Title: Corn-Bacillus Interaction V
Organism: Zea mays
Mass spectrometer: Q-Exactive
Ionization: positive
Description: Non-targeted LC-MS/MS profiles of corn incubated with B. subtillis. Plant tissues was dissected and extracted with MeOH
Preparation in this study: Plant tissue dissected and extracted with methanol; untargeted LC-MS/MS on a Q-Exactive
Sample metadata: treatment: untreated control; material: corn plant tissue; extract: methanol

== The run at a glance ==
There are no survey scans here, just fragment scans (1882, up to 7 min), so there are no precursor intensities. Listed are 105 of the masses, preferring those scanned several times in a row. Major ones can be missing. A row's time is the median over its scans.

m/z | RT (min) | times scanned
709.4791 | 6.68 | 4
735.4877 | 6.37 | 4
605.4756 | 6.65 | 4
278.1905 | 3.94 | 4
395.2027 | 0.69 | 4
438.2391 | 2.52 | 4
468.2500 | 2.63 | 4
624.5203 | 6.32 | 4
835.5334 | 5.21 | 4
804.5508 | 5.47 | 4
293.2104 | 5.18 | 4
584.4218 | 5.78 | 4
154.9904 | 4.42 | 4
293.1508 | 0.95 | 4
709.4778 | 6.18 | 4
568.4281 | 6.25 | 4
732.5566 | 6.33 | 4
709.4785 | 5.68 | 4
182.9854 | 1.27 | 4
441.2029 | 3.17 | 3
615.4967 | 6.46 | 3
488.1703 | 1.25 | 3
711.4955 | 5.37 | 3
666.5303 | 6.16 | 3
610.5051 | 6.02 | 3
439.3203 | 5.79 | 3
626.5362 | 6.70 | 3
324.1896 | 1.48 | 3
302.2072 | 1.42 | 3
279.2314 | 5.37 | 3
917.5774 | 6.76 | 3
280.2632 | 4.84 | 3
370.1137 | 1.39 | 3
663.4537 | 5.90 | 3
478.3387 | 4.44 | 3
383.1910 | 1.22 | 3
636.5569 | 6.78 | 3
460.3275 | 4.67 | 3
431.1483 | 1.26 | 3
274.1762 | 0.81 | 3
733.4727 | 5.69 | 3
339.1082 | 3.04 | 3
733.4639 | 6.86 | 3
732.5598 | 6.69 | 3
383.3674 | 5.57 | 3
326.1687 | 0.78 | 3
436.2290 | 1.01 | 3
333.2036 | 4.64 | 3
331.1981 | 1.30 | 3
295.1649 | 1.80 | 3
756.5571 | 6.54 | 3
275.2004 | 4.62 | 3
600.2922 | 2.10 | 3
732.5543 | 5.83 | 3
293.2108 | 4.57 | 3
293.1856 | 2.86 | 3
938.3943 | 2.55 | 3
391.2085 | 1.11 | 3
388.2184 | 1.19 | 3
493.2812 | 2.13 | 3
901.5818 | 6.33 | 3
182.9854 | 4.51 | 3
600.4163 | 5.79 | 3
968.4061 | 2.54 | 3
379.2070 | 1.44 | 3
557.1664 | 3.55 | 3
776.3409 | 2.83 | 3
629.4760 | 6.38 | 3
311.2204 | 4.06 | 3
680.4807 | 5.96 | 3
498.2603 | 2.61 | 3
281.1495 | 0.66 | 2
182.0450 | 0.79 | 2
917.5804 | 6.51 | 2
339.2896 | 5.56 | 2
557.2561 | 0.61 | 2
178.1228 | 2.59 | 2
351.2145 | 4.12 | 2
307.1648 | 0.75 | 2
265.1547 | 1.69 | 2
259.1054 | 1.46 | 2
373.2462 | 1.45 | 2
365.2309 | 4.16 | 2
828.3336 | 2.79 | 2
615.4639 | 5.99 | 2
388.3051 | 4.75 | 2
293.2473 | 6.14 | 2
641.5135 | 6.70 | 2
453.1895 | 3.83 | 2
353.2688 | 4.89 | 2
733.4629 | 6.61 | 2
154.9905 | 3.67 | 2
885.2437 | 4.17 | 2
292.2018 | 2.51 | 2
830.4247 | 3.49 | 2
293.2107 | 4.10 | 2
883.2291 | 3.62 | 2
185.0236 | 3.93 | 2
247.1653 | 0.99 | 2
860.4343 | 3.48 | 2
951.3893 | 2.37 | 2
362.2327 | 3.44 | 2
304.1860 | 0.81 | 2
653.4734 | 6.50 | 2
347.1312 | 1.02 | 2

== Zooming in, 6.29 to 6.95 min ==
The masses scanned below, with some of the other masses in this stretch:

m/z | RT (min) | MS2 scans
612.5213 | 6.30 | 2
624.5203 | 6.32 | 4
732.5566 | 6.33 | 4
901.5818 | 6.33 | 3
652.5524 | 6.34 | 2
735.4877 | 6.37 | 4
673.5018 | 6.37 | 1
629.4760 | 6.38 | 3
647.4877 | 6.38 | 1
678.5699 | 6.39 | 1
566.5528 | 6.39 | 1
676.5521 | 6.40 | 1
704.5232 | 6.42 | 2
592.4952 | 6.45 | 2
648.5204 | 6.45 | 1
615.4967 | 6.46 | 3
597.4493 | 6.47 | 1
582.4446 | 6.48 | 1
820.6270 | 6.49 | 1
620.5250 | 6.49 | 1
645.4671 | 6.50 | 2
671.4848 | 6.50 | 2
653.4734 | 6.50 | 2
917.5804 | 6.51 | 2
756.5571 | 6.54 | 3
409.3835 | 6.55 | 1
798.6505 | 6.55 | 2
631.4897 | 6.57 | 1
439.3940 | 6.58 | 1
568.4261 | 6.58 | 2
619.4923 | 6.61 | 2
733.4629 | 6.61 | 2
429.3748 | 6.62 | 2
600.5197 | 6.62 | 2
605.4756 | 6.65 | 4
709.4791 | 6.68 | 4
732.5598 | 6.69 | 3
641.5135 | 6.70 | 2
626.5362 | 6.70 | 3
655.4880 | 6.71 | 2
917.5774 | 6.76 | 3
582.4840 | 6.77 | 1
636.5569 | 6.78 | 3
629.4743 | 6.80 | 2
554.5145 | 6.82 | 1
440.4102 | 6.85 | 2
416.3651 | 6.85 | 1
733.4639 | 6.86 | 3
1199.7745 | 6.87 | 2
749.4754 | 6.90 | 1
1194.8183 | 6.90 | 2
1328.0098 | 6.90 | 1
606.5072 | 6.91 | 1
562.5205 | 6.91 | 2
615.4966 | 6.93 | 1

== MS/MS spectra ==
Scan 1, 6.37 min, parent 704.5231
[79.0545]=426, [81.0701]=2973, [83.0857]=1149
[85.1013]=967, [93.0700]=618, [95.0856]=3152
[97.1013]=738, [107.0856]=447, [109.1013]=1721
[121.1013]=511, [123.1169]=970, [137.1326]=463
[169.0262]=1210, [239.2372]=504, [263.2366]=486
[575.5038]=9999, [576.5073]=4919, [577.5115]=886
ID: Ion C38H75NO8P+, likely [M+NH4]+ of C38H71O8P; structure open. Confidence 0.97. Likely class: Glycerophospholipids.
Peak formulas, by exact mass: 79.0545 C6H7+ | 81.0701 C6H9+ | 83.0857 C6H11+ | 85.1013 C6H13+ | 93.0700 C7H9+ | 95.0856 C7H11+ | 97.1013 C7H13+ | 107.0856 C8H11+ | 109.1013 C8H13+ | 121.1013 C9H13+ | 123.1169 C9H15+ | 137.1326 C10H17+ | 169.0262 C4H10O5P+ | 239.2372 C16H31O+ | 263.2366 C18H31O+ | 575.5038 C37H67O4+

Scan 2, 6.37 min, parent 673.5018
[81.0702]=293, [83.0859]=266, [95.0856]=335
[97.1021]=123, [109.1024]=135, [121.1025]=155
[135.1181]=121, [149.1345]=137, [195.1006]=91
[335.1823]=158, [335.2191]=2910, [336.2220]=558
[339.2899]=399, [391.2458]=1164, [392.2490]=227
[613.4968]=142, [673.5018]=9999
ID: Tentative composition C39H70NaO7+.
Peak formulas, by exact mass: 81.0702 C6H9+ | 83.0859 C6H11+ | 95.0856 C7H11+ | 97.1021 C7H13+ | 335.1823 C17H28NaO5+ | 335.2191 C18H32NaO4+ | 339.2899 C21H39O3+ | 673.5018 C39H70NaO7+ precursor

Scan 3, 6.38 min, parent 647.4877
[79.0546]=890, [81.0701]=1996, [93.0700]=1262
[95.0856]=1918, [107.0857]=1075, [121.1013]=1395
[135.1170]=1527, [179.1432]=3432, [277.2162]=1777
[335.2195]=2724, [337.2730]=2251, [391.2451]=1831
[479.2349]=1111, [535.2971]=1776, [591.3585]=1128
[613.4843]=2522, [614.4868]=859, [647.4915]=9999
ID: Fragments with one fitting formula: 135.1170 C10H15+, 121.1013 C9H13+, 107.0857 C8H11+, 95.0856 C7H11+, 93.0700 C7H9+, 81.0701 C6H9+, 79.0546 C6H7+. No formula scored well. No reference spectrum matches.

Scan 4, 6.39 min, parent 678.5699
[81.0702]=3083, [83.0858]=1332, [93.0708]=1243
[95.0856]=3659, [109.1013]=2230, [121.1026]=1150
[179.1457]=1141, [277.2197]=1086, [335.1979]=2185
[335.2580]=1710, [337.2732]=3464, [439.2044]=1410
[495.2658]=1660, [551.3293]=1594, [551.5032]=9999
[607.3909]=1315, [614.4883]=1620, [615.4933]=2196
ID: Fragments with one fitting formula: 109.1013 C8H13+, 95.0856 C7H11+, 93.0708 C7H9+, 83.0858 C6H11+, 81.0702 C6H9+. No formula scored well. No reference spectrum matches.

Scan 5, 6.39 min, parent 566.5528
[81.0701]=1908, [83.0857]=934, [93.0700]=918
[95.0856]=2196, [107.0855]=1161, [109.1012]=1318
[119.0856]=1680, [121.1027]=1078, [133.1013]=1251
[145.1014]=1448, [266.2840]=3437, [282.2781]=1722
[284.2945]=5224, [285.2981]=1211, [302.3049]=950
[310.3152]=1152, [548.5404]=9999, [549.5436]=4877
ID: A weak lead: Cer 36:1;O2, C36H71NO3, [M+H]+. Confidence 0.54.
Peak formulas, by exact mass: 81.0701 C6H9+ | 83.0857 C6H11+ | 93.0700 C7H9+ | 95.0856 C7H11+ | 107.0855 C8H11+ | 109.1012 C8H13+ | 119.0856 C9H11+ | 133.1013 C10H13+ | 145.1014 C11H13+ | 266.2840 C18H36N+ | 282.2781 C18H36NO+ | 284.2945 C18H38NO+ | 302.3049 C18H40NO2+ | 548.5404 C36H70NO2+ (H2O lost)

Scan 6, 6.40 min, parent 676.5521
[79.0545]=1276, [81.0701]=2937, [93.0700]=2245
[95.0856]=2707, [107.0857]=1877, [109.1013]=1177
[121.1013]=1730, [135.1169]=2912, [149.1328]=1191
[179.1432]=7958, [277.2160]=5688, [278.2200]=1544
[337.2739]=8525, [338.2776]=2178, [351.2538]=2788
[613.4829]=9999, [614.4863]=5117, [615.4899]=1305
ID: Tentative composition C41H74NO6+.
Peak formulas, by exact mass: 79.0545 C6H7+ | 81.0701 C6H9+ | 93.0700 C7H9+ | 95.0856 C7H11+ | 107.0857 C8H11+ | 109.1013 C8H13+ | 121.1013 C9H13+ | 135.1169 C10H15+ | 149.1328 C11H17+ | 179.1432 C12H19O+ | 277.2160 C18H29O2+ | 337.2739 C21H37O3+ | 351.2538 C21H35O4+ | 613.4829 C39H65O5+

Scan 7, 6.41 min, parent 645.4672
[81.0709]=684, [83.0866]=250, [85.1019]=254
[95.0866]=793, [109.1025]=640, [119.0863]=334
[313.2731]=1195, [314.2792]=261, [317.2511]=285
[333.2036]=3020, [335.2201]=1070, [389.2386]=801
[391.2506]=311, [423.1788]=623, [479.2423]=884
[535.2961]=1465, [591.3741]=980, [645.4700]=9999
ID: Tentative composition C37H66NaO7+. This scan alone may not settle the call.

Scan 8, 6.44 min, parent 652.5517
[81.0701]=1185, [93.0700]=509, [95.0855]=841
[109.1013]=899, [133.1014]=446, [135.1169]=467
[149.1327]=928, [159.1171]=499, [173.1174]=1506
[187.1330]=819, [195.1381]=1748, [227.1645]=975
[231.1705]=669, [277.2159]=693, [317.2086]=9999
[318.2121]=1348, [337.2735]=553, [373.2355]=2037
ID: Tentative composition C39H74NO6+. This scan alone may not settle the call.

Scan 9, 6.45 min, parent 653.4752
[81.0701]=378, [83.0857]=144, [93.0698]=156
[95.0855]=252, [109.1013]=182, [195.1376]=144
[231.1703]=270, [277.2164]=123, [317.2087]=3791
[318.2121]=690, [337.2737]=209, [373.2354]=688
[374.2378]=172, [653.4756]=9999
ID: Ion C39H66NaO6+, likely [M+Na]+ of C39H66O6; structure open. Confidence 0.74.
Peak formulas, by exact mass: 81.0701 C6H9+ | 93.0698 C7H9+ | 95.0855 C7H11+ | 109.1013 C8H13+ | 317.2087 C18H30NaO3+ | 337.2737 C21H37O3+ | 653.4756 C39H66NaO6+ precursor

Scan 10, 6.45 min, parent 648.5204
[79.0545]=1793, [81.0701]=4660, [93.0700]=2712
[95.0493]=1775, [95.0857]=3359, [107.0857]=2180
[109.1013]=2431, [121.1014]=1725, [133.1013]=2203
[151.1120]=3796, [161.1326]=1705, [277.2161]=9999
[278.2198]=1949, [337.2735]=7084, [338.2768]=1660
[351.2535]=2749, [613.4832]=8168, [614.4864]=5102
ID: Elutes with scan 9, and together they fit one molecule, C39H66O6, as [M+Na]+ there and [M+NH4]+ here. So this ion is probably C39H70NO6+.
Peak formulas, by exact mass: 79.0545 C6H7+ | 81.0701 C6H9+ | 93.0700 C7H9+ | 95.0493 C6H7O+ | 95.0857 C7H11+ | 107.0857 C8H11+ | 109.1013 C8H13+ | 121.1014 C9H13+ | 133.1013 C10H13+ | 151.1120 C10H15O+ | 161.1326 C12H17+ | 277.2161 C18H29O2+ | 337.2735 C21H37O3+ | 351.2535 C21H35O4+ | 613.4832 C39H65O5+ (H2O + NH3 lost)

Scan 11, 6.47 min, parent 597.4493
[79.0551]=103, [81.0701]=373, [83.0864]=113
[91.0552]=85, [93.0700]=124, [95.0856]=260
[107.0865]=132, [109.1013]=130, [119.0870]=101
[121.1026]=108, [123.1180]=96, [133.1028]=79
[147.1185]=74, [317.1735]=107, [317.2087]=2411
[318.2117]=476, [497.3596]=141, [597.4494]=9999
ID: Tentative composition C36H62NaO5+. Confidence 0.51.
Chance of each structure for C36H62O5 [M+Na]+: CCCCCC=CCC=CCCCCCCCC(=O)OOOC(=O)CCCCCCCC=CCC=CCCCCC, p=0.18 | CCC=CCC=CCC(O)CCCCCCCCC(=O)OC(CC=CCC=CCC)CCCCCCCCC(=O)O, p=0.05 | other, p=0.77
Peak formulas, by exact mass: 79.0551 C6H7+ | 81.0701 C6H9+ | 83.0864 C6H11+ | 93.0700 C7H9+ | 95.0856 C7H11+ | 107.0865 C8H11+ | 109.1013 C8H13+ | 317.2087 C18H30NaO3+ | 497.3596 C30H50NaO4+ (C6H12O lost) | 597.4494 C36H62NaO5+ precursor

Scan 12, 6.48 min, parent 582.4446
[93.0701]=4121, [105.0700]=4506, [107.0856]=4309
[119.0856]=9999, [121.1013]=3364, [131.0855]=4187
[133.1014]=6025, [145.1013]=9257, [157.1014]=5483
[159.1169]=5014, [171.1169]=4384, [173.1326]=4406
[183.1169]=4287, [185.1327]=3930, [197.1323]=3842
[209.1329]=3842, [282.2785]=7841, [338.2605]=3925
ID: Fragments with one fitting formula: 173.1326 C13H17+, 171.1169 C13H15+, 159.1169 C12H15+, 157.1014 C12H13+, 145.1013 C11H13+, 133.1014 C10H13+, 131.0855 C10H11+, 121.1013 C9H13+, 119.0856 C9H11+, 107.0856 C8H11+, 105.0700 C8H9+, 93.0701 C7H9+. No formula scored well. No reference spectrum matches.

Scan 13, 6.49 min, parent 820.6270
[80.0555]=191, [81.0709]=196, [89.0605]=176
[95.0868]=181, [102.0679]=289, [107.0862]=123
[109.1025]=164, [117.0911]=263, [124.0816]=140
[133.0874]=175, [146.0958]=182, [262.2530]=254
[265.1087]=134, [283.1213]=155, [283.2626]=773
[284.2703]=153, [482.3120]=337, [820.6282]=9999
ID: A weak lead: HexCer 40:2;O3, C46H87NO9, [M+Na]+. Confidence 0.50.
Peak formulas, by exact mass: 81.0709 C6H9+ | 107.0862 C8H11+ | 117.0911 C6H13O2+ | 146.0958 C10H12N+ | 262.2530 C18H32N+ | 265.1087 C14H17O5+ | 283.1213 C17H17NO3+• | 283.2626 C18H35O2+ | 820.6282 C46H87NNaO9+ precursor

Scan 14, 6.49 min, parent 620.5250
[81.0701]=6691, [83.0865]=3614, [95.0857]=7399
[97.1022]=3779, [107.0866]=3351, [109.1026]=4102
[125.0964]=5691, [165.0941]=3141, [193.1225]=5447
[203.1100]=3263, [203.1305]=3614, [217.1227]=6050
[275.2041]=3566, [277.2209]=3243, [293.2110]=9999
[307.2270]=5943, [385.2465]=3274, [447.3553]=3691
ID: Fragments with one fitting formula: 125.0964 C8H13O+, 95.0857 C7H11+, 83.0865 C6H11+, 81.0701 C6H9+. No formula scored well. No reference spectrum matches.

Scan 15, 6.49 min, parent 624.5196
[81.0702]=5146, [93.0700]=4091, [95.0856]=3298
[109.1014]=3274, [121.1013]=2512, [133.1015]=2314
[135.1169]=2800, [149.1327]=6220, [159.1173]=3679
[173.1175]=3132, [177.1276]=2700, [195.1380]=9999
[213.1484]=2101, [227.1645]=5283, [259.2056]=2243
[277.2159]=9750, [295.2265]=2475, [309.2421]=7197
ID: Ion C37H70NO6+, likely [M+NH4]+ of C37H66O6; structure open. Confidence 0.80.
Peak formulas, by exact mass: 81.0702 C6H9+ | 93.0700 C7H9+ | 95.0856 C7H11+ | 109.1014 C8H13+ | 121.1013 C9H13+ | 133.1015 C10H13+ | 135.1169 C10H15+ | 149.1327 C11H17+ | 159.1173 C12H15+ | 173.1175 C9H17O3+ | 177.1276 C12H17O+ | 195.1380 C12H19O2+ | 213.1484 C12H21O3+ | 227.1645 C13H23O3+ | 259.2056 C18H27O+ | 277.2159 C18H29O2+ | 295.2265 C18H31O3+ | 309.2421 C19H33O3+

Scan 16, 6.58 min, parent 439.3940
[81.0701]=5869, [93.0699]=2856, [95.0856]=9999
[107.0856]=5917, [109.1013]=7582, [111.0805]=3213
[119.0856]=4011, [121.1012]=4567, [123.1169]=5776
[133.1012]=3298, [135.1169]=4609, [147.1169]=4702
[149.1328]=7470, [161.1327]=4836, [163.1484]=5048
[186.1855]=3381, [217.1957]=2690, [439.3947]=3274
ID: Tentative composition C31H51O+. Confidence 0.82.
Peak formulas, by exact mass: 81.0701 C6H9+ | 93.0699 C7H9+ | 95.0856 C7H11+ | 107.0856 C8H11+ | 109.1013 C8H13+ | 111.0805 C7H11O+ | 119.0856 C9H11+ | 121.1012 C9H13+ | 123.1169 C9H15+ | 133.1012 C10H13+ | 135.1169 C10H15+ | 147.1169 C11H15+ | 149.1328 C11H17+ | 161.1327 C12H17+ | 163.1484 C12H19+ | 217.1957 C16H25+ | 439.3947 C31H51O+ precursor

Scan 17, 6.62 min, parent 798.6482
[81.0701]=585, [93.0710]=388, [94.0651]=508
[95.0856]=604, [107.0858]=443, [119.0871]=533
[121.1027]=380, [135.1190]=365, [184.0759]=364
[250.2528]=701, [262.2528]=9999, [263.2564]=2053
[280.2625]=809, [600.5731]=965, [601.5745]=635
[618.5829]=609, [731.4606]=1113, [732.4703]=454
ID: Comes out with scan 13, and the two masses fit one molecule, C46H87NO9, as [M+Na]+ there and [M+H]+ here. A weak lead: HexCer 40:2;O3, C46H87NO9, [M+H]+. Confidence 0.50.
Peak formulas, by exact mass: 81.0701 C6H9+ | 94.0651 C6H8N+ | 95.0856 C7H11+ | 107.0858 C8H11+ | 250.2528 C17H32N+ | 262.2528 C18H32N+ | 280.2625 C18H34NO+ | 600.5731 C40H74NO2+ (C6H14O7 lost) | 618.5829 C40H76NO3+ (C6H12O6 lost)

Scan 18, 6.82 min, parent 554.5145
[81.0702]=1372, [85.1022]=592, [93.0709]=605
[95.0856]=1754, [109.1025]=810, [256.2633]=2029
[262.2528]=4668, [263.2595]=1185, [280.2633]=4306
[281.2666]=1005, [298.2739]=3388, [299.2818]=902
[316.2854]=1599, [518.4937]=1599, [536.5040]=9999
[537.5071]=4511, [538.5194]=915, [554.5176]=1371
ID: Ion C34H68NO4+, likely [M+H]+ of C34H67NO4; structure open. Confidence 0.96. Likely class: Sphingolipids.
Peak formulas, by exact mass: 81.0702 C6H9+ | 85.1022 C6H13+ | 93.0709 C7H9+ | 95.0856 C7H11+ | 256.2633 C16H34NO+ | 262.2528 C18H32N+ | 280.2633 C18H34NO+ | 298.2739 C18H36NO2+ | 316.2854 C18H38NO3+ | 518.4937 C34H64NO2+ (2 H2O lost) | 536.5040 C34H66NO3+ (H2O lost) | 554.5176 C34H68NO4+ precursor

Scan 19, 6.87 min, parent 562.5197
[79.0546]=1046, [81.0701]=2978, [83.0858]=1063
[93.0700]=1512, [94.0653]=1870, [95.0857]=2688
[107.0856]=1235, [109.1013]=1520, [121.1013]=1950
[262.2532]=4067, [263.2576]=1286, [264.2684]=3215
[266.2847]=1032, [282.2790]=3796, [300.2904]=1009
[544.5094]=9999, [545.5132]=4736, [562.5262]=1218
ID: ceramide; Cer 36:3;O2; C36H67NO3; [M+H]+.
Peak formulas, by exact mass: 79.0546 C6H7+ | 81.0701 C6H9+ | 83.0858 C6H11+ | 93.0700 C7H9+ | 94.0653 C6H8N+ | 95.0857 C7H11+ | 107.0856 C8H11+ | 109.1013 C8H13+ | 121.1013 C9H13+ | 262.2532 C18H32N+ | 264.2684 C18H34N+ | 266.2847 C18H36N+ | 282.2790 C18H36NO+ | 300.2904 C18H38NO2+ | 544.5094 C36H66NO2+ (H2O lost) | 562.5262 C36H68NO3+ precursor

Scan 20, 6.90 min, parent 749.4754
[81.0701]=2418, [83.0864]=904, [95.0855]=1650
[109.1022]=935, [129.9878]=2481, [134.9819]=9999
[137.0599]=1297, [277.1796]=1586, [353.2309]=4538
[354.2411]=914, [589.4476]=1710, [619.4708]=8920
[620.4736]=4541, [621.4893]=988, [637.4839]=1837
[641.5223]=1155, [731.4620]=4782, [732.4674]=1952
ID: Fragments with one fitting formula: 109.1022 C8H13+, 95.0855 C7H11+, 83.0864 C6H11+, 81.0701 C6H9+. No formula scored well. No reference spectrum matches.

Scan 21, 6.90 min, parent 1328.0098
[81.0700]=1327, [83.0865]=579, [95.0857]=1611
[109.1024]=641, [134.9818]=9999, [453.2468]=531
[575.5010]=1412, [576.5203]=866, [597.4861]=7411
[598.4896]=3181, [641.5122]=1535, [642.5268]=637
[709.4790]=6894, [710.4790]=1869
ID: Fragments with one fitting formula: 95.0857 C7H11+, 83.0865 C6H11+, 81.0700 C6H9+. No formula scored well. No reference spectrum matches.

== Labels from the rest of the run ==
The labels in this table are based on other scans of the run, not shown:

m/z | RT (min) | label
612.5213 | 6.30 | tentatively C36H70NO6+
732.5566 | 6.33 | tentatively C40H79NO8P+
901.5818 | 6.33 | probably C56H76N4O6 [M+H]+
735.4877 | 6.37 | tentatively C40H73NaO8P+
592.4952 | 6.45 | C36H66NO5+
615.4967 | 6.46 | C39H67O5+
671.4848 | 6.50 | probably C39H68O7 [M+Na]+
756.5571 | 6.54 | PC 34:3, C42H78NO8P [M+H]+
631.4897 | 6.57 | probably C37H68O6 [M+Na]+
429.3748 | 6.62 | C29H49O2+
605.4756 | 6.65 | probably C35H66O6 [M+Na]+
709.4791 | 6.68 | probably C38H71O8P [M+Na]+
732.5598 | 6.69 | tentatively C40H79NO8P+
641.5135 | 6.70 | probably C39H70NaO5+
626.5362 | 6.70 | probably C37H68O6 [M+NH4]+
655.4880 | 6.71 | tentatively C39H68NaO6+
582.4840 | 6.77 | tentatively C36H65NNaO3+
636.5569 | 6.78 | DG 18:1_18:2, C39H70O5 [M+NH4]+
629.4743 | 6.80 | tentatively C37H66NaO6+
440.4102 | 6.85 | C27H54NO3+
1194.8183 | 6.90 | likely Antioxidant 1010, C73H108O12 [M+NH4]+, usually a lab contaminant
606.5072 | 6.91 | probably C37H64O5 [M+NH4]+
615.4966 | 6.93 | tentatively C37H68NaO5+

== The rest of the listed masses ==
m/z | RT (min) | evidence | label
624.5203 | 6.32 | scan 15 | probably C37H66O6 [M+NH4]+
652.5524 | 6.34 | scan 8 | tentatively C39H74NO6+
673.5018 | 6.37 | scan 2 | tentatively C39H70NaO7+
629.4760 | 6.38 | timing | probably [M+Na]+ of the molecule that gives 624.5203 (C37H66O6)
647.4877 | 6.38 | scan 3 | unknown
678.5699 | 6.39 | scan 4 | unknown
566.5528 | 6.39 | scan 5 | tentatively Cer 36:1;O2, C36H71NO3 [M+H]+
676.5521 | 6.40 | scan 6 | tentatively C41H74NO6+
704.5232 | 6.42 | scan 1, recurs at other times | probably C38H71O8P [M+NH4]+ (perhaps background, or a peak's tail)
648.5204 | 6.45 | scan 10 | tentatively C39H70NO6+
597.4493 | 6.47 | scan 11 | tentatively C36H62NaO5+
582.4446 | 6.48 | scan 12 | unknown
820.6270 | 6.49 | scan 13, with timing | probably [M+Na]+ of the molecule that gives 798.6505 (tentatively HexCer 40:2;O3)
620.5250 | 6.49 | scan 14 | unknown
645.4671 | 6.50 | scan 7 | tentatively C37H66NaO7+
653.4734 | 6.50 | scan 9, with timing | probably C39H66O6 [M+Na]+, though it may just be [M+2Na-H]+ of the molecule that gives 631.4897 (C37H68O6)
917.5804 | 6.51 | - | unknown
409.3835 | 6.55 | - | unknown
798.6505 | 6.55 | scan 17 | tentatively HexCer 40:2;O3, C46H87NO9 [M+H]+
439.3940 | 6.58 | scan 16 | tentatively C31H51O+
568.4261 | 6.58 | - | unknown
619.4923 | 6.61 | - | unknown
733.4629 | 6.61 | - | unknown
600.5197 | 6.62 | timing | probably [M+NH4]+ of the molecule that gives 605.4756 (C35H66O6)
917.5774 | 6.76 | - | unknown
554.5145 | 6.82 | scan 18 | probably C34H67NO4 [M+H]+
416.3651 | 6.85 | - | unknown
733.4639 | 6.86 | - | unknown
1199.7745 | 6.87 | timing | probably [M+Na]+ of the molecule that gives 1194.8183 (likely Antioxidant 1010), usually a lab contaminant
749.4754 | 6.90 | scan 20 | unknown
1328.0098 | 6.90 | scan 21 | unknown
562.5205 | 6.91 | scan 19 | Cer 36:3;O2, C36H67NO3 [M+H]+

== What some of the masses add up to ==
- At 6.32 min, 2 masses probably come from one molecule, C37H66O6: 624.5203 [M+NH4]+ and 629.4760 [M+Na]+.
- At 6.55 min, 2 masses probably come from one molecule, tentatively HexCer 40:2;O3 (C46H87NO9): 798.6505 [M+H]+ and 820.6270 [M+Na]+.
- At 6.65 min, 2 masses probably come from one molecule, C35H66O6: 605.4756 [M+Na]+ and 600.5197 [M+NH4]+.
- At 6.90 min, 2 masses probably come from one molecule, likely Antioxidant 1010 (C73H108O12), usually a lab contaminant: 1194.8183 [M+NH4]+ and 1199.7745 [M+Na]+.